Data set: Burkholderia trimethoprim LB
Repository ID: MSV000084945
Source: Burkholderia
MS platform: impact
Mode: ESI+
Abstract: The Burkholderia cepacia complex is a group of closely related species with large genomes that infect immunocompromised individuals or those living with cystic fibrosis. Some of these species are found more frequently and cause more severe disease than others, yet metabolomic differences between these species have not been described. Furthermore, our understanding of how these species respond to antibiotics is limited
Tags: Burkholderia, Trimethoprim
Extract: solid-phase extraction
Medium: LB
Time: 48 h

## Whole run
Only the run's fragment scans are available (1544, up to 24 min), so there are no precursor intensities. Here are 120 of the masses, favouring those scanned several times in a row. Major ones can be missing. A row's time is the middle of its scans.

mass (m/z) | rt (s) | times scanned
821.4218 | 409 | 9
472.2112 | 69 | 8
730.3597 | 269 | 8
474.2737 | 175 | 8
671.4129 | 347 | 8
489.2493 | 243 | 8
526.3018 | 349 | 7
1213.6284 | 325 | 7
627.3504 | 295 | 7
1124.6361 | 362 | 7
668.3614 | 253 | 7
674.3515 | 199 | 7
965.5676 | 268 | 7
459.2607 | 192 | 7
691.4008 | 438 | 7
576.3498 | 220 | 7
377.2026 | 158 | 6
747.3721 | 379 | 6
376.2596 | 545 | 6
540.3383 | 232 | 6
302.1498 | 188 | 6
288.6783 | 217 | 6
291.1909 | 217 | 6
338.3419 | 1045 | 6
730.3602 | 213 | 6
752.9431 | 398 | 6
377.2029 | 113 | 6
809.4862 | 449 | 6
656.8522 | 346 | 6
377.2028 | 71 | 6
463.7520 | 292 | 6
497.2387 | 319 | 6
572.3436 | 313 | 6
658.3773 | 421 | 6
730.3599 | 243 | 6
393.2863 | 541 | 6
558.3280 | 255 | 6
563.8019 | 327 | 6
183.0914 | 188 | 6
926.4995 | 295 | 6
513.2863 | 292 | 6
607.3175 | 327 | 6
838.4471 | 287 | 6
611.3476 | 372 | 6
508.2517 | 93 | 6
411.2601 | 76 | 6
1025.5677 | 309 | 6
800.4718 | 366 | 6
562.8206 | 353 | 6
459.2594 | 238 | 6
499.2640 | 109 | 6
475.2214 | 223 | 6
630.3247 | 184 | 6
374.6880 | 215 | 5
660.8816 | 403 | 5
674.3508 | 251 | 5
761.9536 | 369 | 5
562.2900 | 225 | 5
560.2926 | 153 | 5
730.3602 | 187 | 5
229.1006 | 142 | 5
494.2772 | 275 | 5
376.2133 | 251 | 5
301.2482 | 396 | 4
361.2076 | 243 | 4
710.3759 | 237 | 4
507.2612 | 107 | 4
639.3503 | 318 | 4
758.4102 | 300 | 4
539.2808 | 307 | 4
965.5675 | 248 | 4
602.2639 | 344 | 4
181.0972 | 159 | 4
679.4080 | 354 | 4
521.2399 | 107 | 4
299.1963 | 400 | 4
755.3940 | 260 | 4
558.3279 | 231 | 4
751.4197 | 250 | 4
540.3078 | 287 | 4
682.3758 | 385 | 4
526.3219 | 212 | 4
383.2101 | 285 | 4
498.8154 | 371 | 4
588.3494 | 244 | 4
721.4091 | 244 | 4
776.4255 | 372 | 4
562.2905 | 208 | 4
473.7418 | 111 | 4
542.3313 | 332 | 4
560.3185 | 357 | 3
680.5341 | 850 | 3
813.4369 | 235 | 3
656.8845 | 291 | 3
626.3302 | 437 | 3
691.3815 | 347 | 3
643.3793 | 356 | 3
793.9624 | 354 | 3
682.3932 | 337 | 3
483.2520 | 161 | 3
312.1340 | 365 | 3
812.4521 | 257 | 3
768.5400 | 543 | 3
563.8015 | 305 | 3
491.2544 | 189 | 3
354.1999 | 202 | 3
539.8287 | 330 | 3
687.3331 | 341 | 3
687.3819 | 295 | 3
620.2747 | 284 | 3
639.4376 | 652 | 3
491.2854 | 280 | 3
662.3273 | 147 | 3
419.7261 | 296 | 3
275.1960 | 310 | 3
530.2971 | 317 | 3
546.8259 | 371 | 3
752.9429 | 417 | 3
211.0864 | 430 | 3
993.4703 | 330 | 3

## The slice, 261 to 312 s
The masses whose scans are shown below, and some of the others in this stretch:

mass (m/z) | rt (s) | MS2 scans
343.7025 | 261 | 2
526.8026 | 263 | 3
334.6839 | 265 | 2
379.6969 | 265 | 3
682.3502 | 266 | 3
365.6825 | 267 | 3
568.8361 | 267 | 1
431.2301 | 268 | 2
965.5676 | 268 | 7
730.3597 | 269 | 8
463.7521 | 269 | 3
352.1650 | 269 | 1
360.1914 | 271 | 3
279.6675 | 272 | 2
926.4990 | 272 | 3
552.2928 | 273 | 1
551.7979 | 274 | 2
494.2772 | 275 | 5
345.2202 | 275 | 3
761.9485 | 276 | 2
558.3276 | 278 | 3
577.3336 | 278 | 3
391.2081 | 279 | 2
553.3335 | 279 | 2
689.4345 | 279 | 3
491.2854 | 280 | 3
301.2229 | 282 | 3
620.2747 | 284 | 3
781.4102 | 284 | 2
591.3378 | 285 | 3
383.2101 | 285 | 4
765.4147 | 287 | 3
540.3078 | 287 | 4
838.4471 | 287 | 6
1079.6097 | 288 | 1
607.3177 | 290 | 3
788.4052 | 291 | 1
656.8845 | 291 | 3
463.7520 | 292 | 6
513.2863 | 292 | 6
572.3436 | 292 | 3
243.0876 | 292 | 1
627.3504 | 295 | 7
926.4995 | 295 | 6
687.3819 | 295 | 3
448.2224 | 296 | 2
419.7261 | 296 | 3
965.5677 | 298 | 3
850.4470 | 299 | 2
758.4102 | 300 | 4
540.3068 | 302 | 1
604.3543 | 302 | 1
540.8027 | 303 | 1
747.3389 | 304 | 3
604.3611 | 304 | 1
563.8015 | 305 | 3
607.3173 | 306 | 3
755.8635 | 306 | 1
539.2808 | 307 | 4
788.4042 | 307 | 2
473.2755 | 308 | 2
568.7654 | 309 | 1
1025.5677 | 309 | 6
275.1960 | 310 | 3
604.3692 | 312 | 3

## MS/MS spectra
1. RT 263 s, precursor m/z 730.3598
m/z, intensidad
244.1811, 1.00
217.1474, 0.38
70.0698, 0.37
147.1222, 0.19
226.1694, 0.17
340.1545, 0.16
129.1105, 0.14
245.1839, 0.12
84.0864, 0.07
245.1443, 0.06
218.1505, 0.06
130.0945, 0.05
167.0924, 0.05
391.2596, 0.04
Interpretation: Ion C35H52N7O8S+, likely [M+H]+ of C35H51N7O8S; structure open. Class: Carboxylic acids and derivatives. A better scan would help confirm this.

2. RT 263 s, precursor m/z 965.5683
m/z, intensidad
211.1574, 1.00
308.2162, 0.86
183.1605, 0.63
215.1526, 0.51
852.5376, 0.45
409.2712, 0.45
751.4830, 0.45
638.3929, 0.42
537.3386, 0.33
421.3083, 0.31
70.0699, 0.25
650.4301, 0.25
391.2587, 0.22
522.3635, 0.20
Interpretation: Ion C45H77N10O13+, likely [M+H]+ of C45H76N10O13; structure open. A better scan would help confirm this.
Chance of each structure for C45H76N10O13 [M+H]+:
  CCC(C)C(N)C(=O)N1CCCC1C(=O)N1CCCC1C(=O)NC(CC(C)C)C(=O)NC(C(=O)NC(CCC(N)=O)C(=O)NC(C(=O)N1CCCC1C(=O)NC(C(=O)O)C(C)C)C(C)O)C(C)O, p=0.37
  not listed, p=0.63

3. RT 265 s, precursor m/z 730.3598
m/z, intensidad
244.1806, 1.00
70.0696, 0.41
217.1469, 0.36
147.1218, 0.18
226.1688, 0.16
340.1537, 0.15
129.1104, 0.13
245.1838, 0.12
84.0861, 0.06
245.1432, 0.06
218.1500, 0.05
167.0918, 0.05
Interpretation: Ion C35H52N7O8S+, likely [M+H]+ of C35H51N7O8S; structure open. Class: Carboxylic acids and derivatives. A better scan would help confirm this.

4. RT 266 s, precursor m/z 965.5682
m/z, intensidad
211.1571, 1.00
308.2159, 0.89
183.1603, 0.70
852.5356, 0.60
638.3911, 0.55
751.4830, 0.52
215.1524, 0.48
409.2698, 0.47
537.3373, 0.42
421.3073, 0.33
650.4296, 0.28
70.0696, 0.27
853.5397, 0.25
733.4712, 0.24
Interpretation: Ion C45H77N10O13+, likely [M+H]+ of C45H76N10O13; structure open. A better scan would help confirm this.
Chance of each structure for C45H76N10O13 [M+H]+:
  CCC(C)C(N)C(=O)N1CCCC1C(=O)N1CCCC1C(=O)NC(CC(C)C)C(=O)NC(C(=O)NC(CCC(N)=O)C(=O)NC(C(=O)N1CCCC1C(=O)NC(C(=O)O)C(C)C)C(C)O)C(C)O, p=0.37
  not listed, p=0.63

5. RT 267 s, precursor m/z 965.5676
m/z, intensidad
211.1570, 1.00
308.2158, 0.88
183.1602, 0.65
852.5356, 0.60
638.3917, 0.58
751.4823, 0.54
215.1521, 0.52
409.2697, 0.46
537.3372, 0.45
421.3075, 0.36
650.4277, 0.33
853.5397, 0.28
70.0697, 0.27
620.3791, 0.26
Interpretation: Ion C45H77N10O13+, likely [M+H]+ of C45H76N10O13; structure open. Class: Polypeptides. A better scan would help confirm this.
Chance of each structure for C45H76N10O13 [M+H]+:
  CCC(C)C(N)C(=O)N1CCCC1C(=O)N1CCCC1C(=O)NC(CC(C)C)C(=O)NC(C(=O)NC(CCC(N)=O)C(=O)NC(C(=O)N1CCCC1C(=O)NC(C(=O)O)C(C)C)C(C)O)C(C)O, p=0.37
  not listed, p=0.63

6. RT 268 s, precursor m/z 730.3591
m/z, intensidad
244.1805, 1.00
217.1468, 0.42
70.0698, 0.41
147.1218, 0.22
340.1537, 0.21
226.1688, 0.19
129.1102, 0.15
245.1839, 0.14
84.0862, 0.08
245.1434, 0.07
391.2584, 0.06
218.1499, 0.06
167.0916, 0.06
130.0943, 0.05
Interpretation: Ion C35H52N7O8S+, likely [M+H]+ of C35H51N7O8S; structure open. A better scan would help confirm this.
Chance of each structure:
  CSCCC(NC(=O)C1CCC(=O)N1)C(=O)N1CCCC1C(=O)NC(Cc1ccccc1)C(=O)N1CCCC1C(=O)NC(CCCCN)C(=O)O as [M+H]+ (in silico), p=0.09
  CSCCC(NC(=O)C(N)CCC(=O)O)C(=O)N1CCCC1C(=O)NC(Cc1ccccc1)C(=O)N1CCCC1C(=O)NC(CCCCN)C(=O)O as [M+H-H2O]+, p=0.07
  not listed, p=0.84

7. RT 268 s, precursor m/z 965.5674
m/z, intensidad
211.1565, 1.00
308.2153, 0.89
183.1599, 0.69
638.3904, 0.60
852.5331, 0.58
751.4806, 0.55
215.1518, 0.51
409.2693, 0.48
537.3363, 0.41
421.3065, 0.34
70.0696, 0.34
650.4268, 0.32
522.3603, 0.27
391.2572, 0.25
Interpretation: Ion C45H77N10O13+, likely [M+H]+ of C45H76N10O13; structure open. Class: Polypeptides. A better scan would help confirm this.
Chance of each structure for C45H76N10O13 [M+H]+:
  CCC(C)C(N)C(=O)N1CCCC1C(=O)N1CCCC1C(=O)NC(CC(C)C)C(=O)NC(C(=O)NC(CCC(N)=O)C(=O)NC(C(=O)N1CCCC1C(=O)NC(C(=O)O)C(C)C)C(C)O)C(C)O, p=0.42
  not listed, p=0.58

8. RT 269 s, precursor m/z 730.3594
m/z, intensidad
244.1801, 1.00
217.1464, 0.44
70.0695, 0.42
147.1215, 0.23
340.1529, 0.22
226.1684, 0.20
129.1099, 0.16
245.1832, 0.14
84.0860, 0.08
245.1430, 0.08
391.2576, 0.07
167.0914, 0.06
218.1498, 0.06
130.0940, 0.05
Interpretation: Ion C35H52N7O8S+, likely [M+H]+ of C35H51N7O8S; structure open. A better scan would help confirm this.
Chance of each structure:
  CSCCC(NC(=O)C1CCC(=O)N1)C(=O)N1CCCC1C(=O)NC(Cc1ccccc1)C(=O)N1CCCC1C(=O)NC(CCCCN)C(=O)O as [M+H]+ (in silico), p=0.09
  CSCCC(NC(=O)C(N)CCC(=O)O)C(=O)N1CCCC1C(=O)NC(Cc1ccccc1)C(=O)N1CCCC1C(=O)NC(CCCCN)C(=O)O as [M+H-H2O]+, p=0.07
  not listed, p=0.84

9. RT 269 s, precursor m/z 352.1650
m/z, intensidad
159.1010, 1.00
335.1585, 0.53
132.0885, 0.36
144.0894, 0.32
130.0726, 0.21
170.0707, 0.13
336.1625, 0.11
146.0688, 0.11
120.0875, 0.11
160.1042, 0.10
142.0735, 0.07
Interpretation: Fragment formulas: 170.0707 C10H8N3+, 159.1010 C8H15O3+. Tentative composition C20H22N3O3+.

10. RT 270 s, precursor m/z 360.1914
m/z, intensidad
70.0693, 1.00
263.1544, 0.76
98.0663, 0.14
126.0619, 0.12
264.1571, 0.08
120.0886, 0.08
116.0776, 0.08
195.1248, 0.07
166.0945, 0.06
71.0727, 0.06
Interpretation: The ion is C19H26N3O4+. A better scan would help confirm this.

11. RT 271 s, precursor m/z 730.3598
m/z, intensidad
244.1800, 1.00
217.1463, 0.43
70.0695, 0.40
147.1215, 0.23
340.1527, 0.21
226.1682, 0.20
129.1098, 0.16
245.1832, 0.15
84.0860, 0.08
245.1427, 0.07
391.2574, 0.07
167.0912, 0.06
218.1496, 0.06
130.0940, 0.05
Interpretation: Ion C35H52N7O8S+, likely [M+H]+ of C35H51N7O8S; structure open. A better scan would help confirm this.
Chance of each structure:
  CSCCC(NC(=O)C1CCC(=O)N1)C(=O)N1CCCC1C(=O)NC(Cc1ccccc1)C(=O)N1CCCC1C(=O)NC(CCCCN)C(=O)O as [M+H]+ (in silico), p=0.09
  CSCCC(NC(=O)C(N)CCC(=O)O)C(=O)N1CCCC1C(=O)NC(Cc1ccccc1)C(=O)N1CCCC1C(=O)NC(CCCCN)C(=O)O as [M+H-H2O]+, p=0.07
  not listed, p=0.84

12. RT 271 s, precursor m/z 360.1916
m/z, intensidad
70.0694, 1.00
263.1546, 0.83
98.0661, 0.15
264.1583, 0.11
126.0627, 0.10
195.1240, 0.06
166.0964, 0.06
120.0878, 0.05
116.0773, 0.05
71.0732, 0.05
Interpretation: The ion is C19H26N3O4+. A better scan would help confirm this.

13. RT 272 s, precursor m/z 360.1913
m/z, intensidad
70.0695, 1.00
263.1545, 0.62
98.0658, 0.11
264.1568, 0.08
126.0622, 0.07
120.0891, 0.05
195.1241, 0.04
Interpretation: The ion is C19H26N3O4+. A better scan would help confirm this.

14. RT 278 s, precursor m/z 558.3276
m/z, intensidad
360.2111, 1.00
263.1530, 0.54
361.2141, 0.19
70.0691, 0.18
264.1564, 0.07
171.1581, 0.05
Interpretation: The ion is C29H44N5O6+. A better scan would help confirm this.

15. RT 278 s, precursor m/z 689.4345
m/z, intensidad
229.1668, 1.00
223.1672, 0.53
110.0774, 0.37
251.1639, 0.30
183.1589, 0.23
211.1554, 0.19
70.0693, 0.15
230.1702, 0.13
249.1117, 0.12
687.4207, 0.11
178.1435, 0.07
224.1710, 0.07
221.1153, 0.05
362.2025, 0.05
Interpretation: Ion C34H57N8O7+, likely [M+H]+ of C34H56N8O7; structure open. A better scan would help confirm this.
Chance of each structure for C34H56N8O7 [M+H]+:
  CC(C)CC(NC(=O)C1CCCN1C(=O)C(CC(C)C)NC(=O)C1CCCN1C(=O)C(CC(C)C)NC(=O)C(N)Cc1cnc[nH]1)C(=O)O, p=0.25
  CC(C)CC(N)C(=O)NC(Cc1cnc[nH]1)C(=O)NC(CC(C)C)C(=O)N1CCCC1C(=O)NC(CC(C)C)C(=O)N1CCCC1C(=O)O, p=0.03
  not listed, p=0.72

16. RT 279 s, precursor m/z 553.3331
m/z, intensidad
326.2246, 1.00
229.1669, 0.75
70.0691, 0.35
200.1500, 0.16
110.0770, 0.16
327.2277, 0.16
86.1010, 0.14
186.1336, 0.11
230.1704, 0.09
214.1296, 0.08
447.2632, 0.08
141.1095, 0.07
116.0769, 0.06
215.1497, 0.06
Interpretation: Tentatively CCC(C)C(NC(=O)C(N)CC(N)=O)C(=O)N1CCCC1C(=O)N1CCCC1C(=O)NC(CC(C)C)C(=O)O or a related isomer (C26H44N6O7, [M+H]+). Class: Polypeptides. A better scan would help confirm this.
Chance of each structure for C26H44N6O7 [M+H]+:
  CCC(C)C(NC(=O)C(N)CC(N)=O)C(=O)N1CCCC1C(=O)N1CCCC1C(=O)NC(CC(C)C)C(=O)O, p=0.28
  CCC(C)C(NC(=O)C1CCCN1C(=O)C1CCCN1C(=O)C(NC(=O)C(N)CC(N)=O)C(C)CC)C(=O)O (in silico), p=0.08
  not listed, p=0.64

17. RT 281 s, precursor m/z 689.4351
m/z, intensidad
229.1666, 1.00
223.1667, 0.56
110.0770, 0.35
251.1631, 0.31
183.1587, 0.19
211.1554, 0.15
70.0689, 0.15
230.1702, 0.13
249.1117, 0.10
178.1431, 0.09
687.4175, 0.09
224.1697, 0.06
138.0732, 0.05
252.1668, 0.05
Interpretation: Ion C34H57N8O7+, likely [M+H]+ of C34H56N8O7; structure open. A better scan would help confirm this.
Chance of each structure for C34H56N8O7 [M+H]+:
  CC(C)CC(NC(=O)C1CCCN1C(=O)C(CC(C)C)NC(=O)C1CCCN1C(=O)C(CC(C)C)NC(=O)C(N)Cc1cnc[nH]1)C(=O)O, p=0.25
  CC(C)CC(N)C(=O)NC(Cc1cnc[nH]1)C(=O)NC(CC(C)C)C(=O)N1CCCC1C(=O)NC(CC(C)C)C(=O)N1CCCC1C(=O)O, p=0.03
  not listed, p=0.72

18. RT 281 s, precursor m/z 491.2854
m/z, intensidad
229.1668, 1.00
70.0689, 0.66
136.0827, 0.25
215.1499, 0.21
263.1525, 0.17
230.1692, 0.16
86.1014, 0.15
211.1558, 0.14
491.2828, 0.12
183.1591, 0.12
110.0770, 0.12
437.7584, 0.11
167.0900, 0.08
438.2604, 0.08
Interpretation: The ion is C25H39N4O6+. A better scan would help confirm this.

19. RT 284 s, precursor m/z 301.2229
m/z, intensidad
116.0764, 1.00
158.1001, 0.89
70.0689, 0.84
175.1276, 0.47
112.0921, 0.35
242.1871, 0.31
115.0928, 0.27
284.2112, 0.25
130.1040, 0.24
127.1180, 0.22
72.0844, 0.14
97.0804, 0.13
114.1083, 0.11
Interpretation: The ion is C14H29N4O3+. A better scan would help confirm this.

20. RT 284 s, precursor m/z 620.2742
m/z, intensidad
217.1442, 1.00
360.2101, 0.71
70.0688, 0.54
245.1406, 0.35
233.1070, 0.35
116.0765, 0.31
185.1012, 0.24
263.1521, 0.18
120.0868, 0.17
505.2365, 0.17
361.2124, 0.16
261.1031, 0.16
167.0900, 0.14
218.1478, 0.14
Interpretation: Ion C29H42N5O8S+, likely [M+H]+ of C29H41N5O8S; structure open. Class: Polypeptides. A better scan would help confirm this.
Chance of each structure for C29H41N5O8S [M+H]+:
  CSCCC(NC(=O)C(N)CCC(=O)O)C(=O)N1CCCC1C(=O)NC(Cc1ccccc1)C(=O)N1CCCC1C(=O)O (in silico), p=0.18
  not listed, p=0.82

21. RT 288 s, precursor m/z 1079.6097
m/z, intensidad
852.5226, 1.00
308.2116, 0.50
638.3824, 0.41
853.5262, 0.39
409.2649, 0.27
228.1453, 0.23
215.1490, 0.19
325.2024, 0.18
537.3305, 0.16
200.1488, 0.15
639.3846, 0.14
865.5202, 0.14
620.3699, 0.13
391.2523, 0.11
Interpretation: Ion C49H83N12O15+, likely [M+H]+ of C49H82N12O15; structure open. A better scan would help confirm this.
Chance of each structure for C49H82N12O15 [M+H]+:
  CCC(C)C(NC(=O)C(N)CC(N)=O)C(=O)N1CCCC1C(=O)N1CCCC1C(=O)NC(CC(C)C)C(=O)NC(C(=O)NC(CCC(N)=O)C(=O)NC(C(=O)N1CCCC1C(=O)NC(C(=O)O)C(C)C)C(C)O)C(C)O, p=0.16
  not listed, p=0.84

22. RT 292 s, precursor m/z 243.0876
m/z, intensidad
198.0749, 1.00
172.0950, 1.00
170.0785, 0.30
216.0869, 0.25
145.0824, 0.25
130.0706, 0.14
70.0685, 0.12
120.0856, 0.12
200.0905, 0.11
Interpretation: The ion is C12H11N4O2+. A better scan would help confirm this.

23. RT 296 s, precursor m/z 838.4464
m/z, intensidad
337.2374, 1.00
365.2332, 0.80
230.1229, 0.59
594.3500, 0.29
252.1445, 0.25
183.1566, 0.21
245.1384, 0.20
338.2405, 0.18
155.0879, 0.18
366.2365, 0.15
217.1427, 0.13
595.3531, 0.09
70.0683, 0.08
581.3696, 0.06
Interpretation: Ion C41H60N9O10+, likely [M+H]+ of C41H59N9O10; structure open. A better scan would help confirm this.
Chance of each structure for C41H59N9O10 [M+H]+:
  CCC(C)C(NC(=O)C1CCCN1C(=O)CNC(=O)C1CCCN1C(=O)C(Cc1ccccc1)NC(=O)C1CCCN1)C(=O)N1CCCC1C(=O)NC(CC(N)=O)C(=O)O, p=0.35
  CC(C)CC(NC(=O)C1CCCN1C(=O)CNC(=O)C1CCCN1C(=O)C(Cc1ccccc1)NC(=O)C1CCCN1)C(=O)N1CCCC1C(=O)NC(CC(N)=O)C(=O)O (in silico), p=0.03
  not listed, p=0.62

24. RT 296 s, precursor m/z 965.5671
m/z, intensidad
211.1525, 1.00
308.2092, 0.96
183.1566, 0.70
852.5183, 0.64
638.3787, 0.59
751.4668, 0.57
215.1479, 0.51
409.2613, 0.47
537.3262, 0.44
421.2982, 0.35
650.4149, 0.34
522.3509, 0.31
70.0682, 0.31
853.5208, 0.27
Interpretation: Ion C45H77N10O13+, likely [M+H]+ of C45H76N10O13; structure open. Class: Polypeptides. A better scan would help confirm this.
Chance of each structure for C45H76N10O13 [M+H]+:
  CCC(C)C(N)C(=O)N1CCCC1C(=O)N1CCCC1C(=O)NC(CC(C)C)C(=O)NC(C(=O)NC(CCC(N)=O)C(=O)NC(C(=O)N1CCCC1C(=O)NC(C(=O)O)C(C)C)C(C)O)C(C)O, p=0.37
  not listed, p=0.63

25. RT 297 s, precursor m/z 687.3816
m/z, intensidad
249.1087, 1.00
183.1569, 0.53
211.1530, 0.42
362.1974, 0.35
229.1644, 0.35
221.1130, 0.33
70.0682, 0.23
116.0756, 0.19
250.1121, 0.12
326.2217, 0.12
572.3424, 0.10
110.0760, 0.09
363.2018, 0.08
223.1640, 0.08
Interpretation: Ion C33H51N8O8+, likely [M+H]+ of C33H50N8O8; structure open. Class: Polypeptides. A better scan would help confirm this.

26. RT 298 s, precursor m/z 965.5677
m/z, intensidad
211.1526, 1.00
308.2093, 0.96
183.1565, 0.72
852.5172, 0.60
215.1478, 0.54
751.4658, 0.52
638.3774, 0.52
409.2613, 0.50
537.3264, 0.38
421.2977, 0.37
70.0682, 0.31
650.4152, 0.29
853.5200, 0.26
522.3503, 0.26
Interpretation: Ion C45H77N10O13+, likely [M+H]+ of C45H76N10O13; structure open. Class: Polypeptides. A better scan would help confirm this.
Chance of each structure for C45H76N10O13 [M+H]+:
  CCC(C)C(N)C(=O)N1CCCC1C(=O)N1CCCC1C(=O)NC(CC(C)C)C(=O)NC(C(=O)NC(CCC(N)=O)C(=O)NC(C(=O)N1CCCC1C(=O)NC(C(=O)O)C(C)C)C(C)O)C(C)O, p=0.37
  not listed, p=0.63

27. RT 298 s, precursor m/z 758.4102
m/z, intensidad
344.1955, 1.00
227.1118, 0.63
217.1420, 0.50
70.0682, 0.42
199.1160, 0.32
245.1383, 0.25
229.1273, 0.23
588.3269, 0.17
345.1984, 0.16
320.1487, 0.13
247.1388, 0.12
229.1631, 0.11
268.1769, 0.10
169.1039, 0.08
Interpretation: Ion C37H56N7O10+, likely [M+H]+ of C37H55N7O10; structure open. A better scan would help confirm this.
Chance of each structure for C37H55N7O10 [M+H]+:
  CC(NC(=O)C(N)C(C)C)C(=O)N1CCCC1C(=O)NC(Cc1ccccc1)C(=O)N1CCCC1C(=O)NC(CCC(=O)O)C(=O)NC(C(=O)O)C(C)C (in silico), p=0.16
  not listed, p=0.84

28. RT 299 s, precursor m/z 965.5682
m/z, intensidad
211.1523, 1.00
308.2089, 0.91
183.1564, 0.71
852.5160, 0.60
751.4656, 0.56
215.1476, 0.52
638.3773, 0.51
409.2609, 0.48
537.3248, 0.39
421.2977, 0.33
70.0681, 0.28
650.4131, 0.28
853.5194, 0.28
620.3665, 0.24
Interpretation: Ion C45H77N10O13+, likely [M+H]+ of C45H76N10O13; structure open. Class: Polypeptides. A better scan would help confirm this.
Chance of each structure for C45H76N10O13 [M+H]+:
  CCC(C)C(N)C(=O)N1CCCC1C(=O)N1CCCC1C(=O)NC(CC(C)C)C(=O)NC(C(=O)NC(CCC(N)=O)C(=O)NC(C(=O)N1CCCC1C(=O)NC(C(=O)O)C(C)C)C(C)O)C(C)O, p=0.37
  not listed, p=0.63

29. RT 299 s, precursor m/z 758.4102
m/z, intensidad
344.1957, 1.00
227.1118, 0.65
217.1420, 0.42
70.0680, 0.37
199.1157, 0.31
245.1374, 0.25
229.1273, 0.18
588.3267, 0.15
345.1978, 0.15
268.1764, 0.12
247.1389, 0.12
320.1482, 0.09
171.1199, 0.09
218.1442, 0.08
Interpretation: Ion C37H56N7O10+, likely [M+H]+ of C37H55N7O10; structure open. A better scan would help confirm this.

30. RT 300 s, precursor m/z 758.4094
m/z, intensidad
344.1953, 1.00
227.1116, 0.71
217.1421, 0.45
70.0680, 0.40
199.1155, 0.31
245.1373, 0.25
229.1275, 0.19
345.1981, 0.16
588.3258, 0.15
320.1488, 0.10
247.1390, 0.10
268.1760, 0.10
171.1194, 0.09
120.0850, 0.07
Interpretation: Ion C37H56N7O10+, likely [M+H]+ of C37H55N7O10; structure open. A better scan would help confirm this.

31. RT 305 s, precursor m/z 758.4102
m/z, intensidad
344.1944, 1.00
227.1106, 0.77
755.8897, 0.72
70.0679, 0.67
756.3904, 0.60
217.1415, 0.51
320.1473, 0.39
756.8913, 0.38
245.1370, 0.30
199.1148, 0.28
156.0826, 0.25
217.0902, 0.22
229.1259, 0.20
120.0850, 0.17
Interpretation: Tentative composition C37H56N7O10+. A better scan would help confirm this.
Chance of each structure for C37H55N7O10 [M+H]+:
  CC(NC(=O)C(N)C(C)C)C(=O)N1CCCC1C(=O)NC(Cc1ccccc1)C(=O)N1CCCC1C(=O)NC(CCC(=O)O)C(=O)NC(C(=O)O)C(C)C (in silico), p=0.14
  not listed, p=0.86

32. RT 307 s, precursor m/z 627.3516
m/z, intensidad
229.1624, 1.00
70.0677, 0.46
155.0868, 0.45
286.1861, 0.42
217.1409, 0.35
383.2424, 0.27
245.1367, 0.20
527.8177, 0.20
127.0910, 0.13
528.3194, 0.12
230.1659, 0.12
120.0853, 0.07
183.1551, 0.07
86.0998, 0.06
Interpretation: Tentative composition C32H47N6O7+. A better scan would help confirm this.

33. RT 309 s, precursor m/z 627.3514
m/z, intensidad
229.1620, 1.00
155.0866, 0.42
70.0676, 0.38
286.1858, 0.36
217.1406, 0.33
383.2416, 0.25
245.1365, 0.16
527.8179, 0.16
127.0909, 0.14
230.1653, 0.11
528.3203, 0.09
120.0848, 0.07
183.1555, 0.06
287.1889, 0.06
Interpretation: Tentative composition C32H47N6O7+. A better scan would help confirm this.

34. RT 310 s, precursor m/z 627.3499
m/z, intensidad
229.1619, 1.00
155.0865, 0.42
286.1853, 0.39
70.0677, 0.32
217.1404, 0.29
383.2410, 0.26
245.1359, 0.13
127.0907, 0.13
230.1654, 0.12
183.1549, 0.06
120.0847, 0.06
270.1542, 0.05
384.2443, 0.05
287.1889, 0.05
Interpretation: The ion is C32H47N6O7+. A better scan would help confirm this.

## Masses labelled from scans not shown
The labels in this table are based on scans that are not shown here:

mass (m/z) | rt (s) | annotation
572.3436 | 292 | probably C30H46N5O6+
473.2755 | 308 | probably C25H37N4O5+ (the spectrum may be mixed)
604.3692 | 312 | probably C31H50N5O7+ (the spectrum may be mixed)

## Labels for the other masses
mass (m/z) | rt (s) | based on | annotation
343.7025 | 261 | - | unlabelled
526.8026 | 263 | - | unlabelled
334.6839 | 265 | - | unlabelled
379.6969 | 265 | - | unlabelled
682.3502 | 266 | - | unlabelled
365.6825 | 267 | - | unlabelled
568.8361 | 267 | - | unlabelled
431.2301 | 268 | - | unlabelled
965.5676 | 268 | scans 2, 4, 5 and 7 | probably C45H76N10O13 [M+H]+
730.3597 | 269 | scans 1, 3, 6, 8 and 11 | probably C35H51N7O8S [M+H]+
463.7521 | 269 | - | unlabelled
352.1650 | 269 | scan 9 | tentatively C20H22N3O3+
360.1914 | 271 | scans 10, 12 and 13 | probably C19H26N3O4+
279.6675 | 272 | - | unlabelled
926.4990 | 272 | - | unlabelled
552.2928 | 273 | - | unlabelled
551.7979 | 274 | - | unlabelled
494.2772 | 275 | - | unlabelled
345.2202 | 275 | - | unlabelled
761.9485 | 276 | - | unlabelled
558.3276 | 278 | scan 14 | probably C29H44N5O6+
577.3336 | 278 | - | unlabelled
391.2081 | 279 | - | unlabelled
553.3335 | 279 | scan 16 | tentatively CCC(C)C(NC(=O)C(N)CC(N)=O)C(=O)N1CCCC1C(=O)N1CCCC1C(=O)NC(CC(C)C)C(=O)O or an isomer, C26H44N6O7 [M+H]+
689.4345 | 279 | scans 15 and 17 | probably C34H56N8O7 [M+H]+
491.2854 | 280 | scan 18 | probably C25H39N4O6+
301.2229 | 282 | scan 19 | probably C14H29N4O3+
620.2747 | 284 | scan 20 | probably C29H41N5O8S [M+H]+
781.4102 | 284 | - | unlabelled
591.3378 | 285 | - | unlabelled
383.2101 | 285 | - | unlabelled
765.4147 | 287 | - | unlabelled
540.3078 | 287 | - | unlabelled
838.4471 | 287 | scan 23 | probably C41H59N9O10 [M+H]+
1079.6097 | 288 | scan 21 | probably C49H82N12O15 [M+H]+
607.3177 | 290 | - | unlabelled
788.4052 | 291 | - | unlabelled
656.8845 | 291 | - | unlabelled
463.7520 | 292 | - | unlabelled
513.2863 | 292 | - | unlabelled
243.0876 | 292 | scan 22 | probably C12H11N4O2+
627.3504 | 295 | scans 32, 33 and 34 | tentatively C32H47N6O7+
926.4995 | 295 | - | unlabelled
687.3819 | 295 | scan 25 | probably C33H50N8O8 [M+H]+
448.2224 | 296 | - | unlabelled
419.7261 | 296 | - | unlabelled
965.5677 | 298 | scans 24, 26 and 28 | probably C45H76N10O13 [M+H]+
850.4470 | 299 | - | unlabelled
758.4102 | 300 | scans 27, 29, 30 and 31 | probably C37H55N7O10 [M+H]+
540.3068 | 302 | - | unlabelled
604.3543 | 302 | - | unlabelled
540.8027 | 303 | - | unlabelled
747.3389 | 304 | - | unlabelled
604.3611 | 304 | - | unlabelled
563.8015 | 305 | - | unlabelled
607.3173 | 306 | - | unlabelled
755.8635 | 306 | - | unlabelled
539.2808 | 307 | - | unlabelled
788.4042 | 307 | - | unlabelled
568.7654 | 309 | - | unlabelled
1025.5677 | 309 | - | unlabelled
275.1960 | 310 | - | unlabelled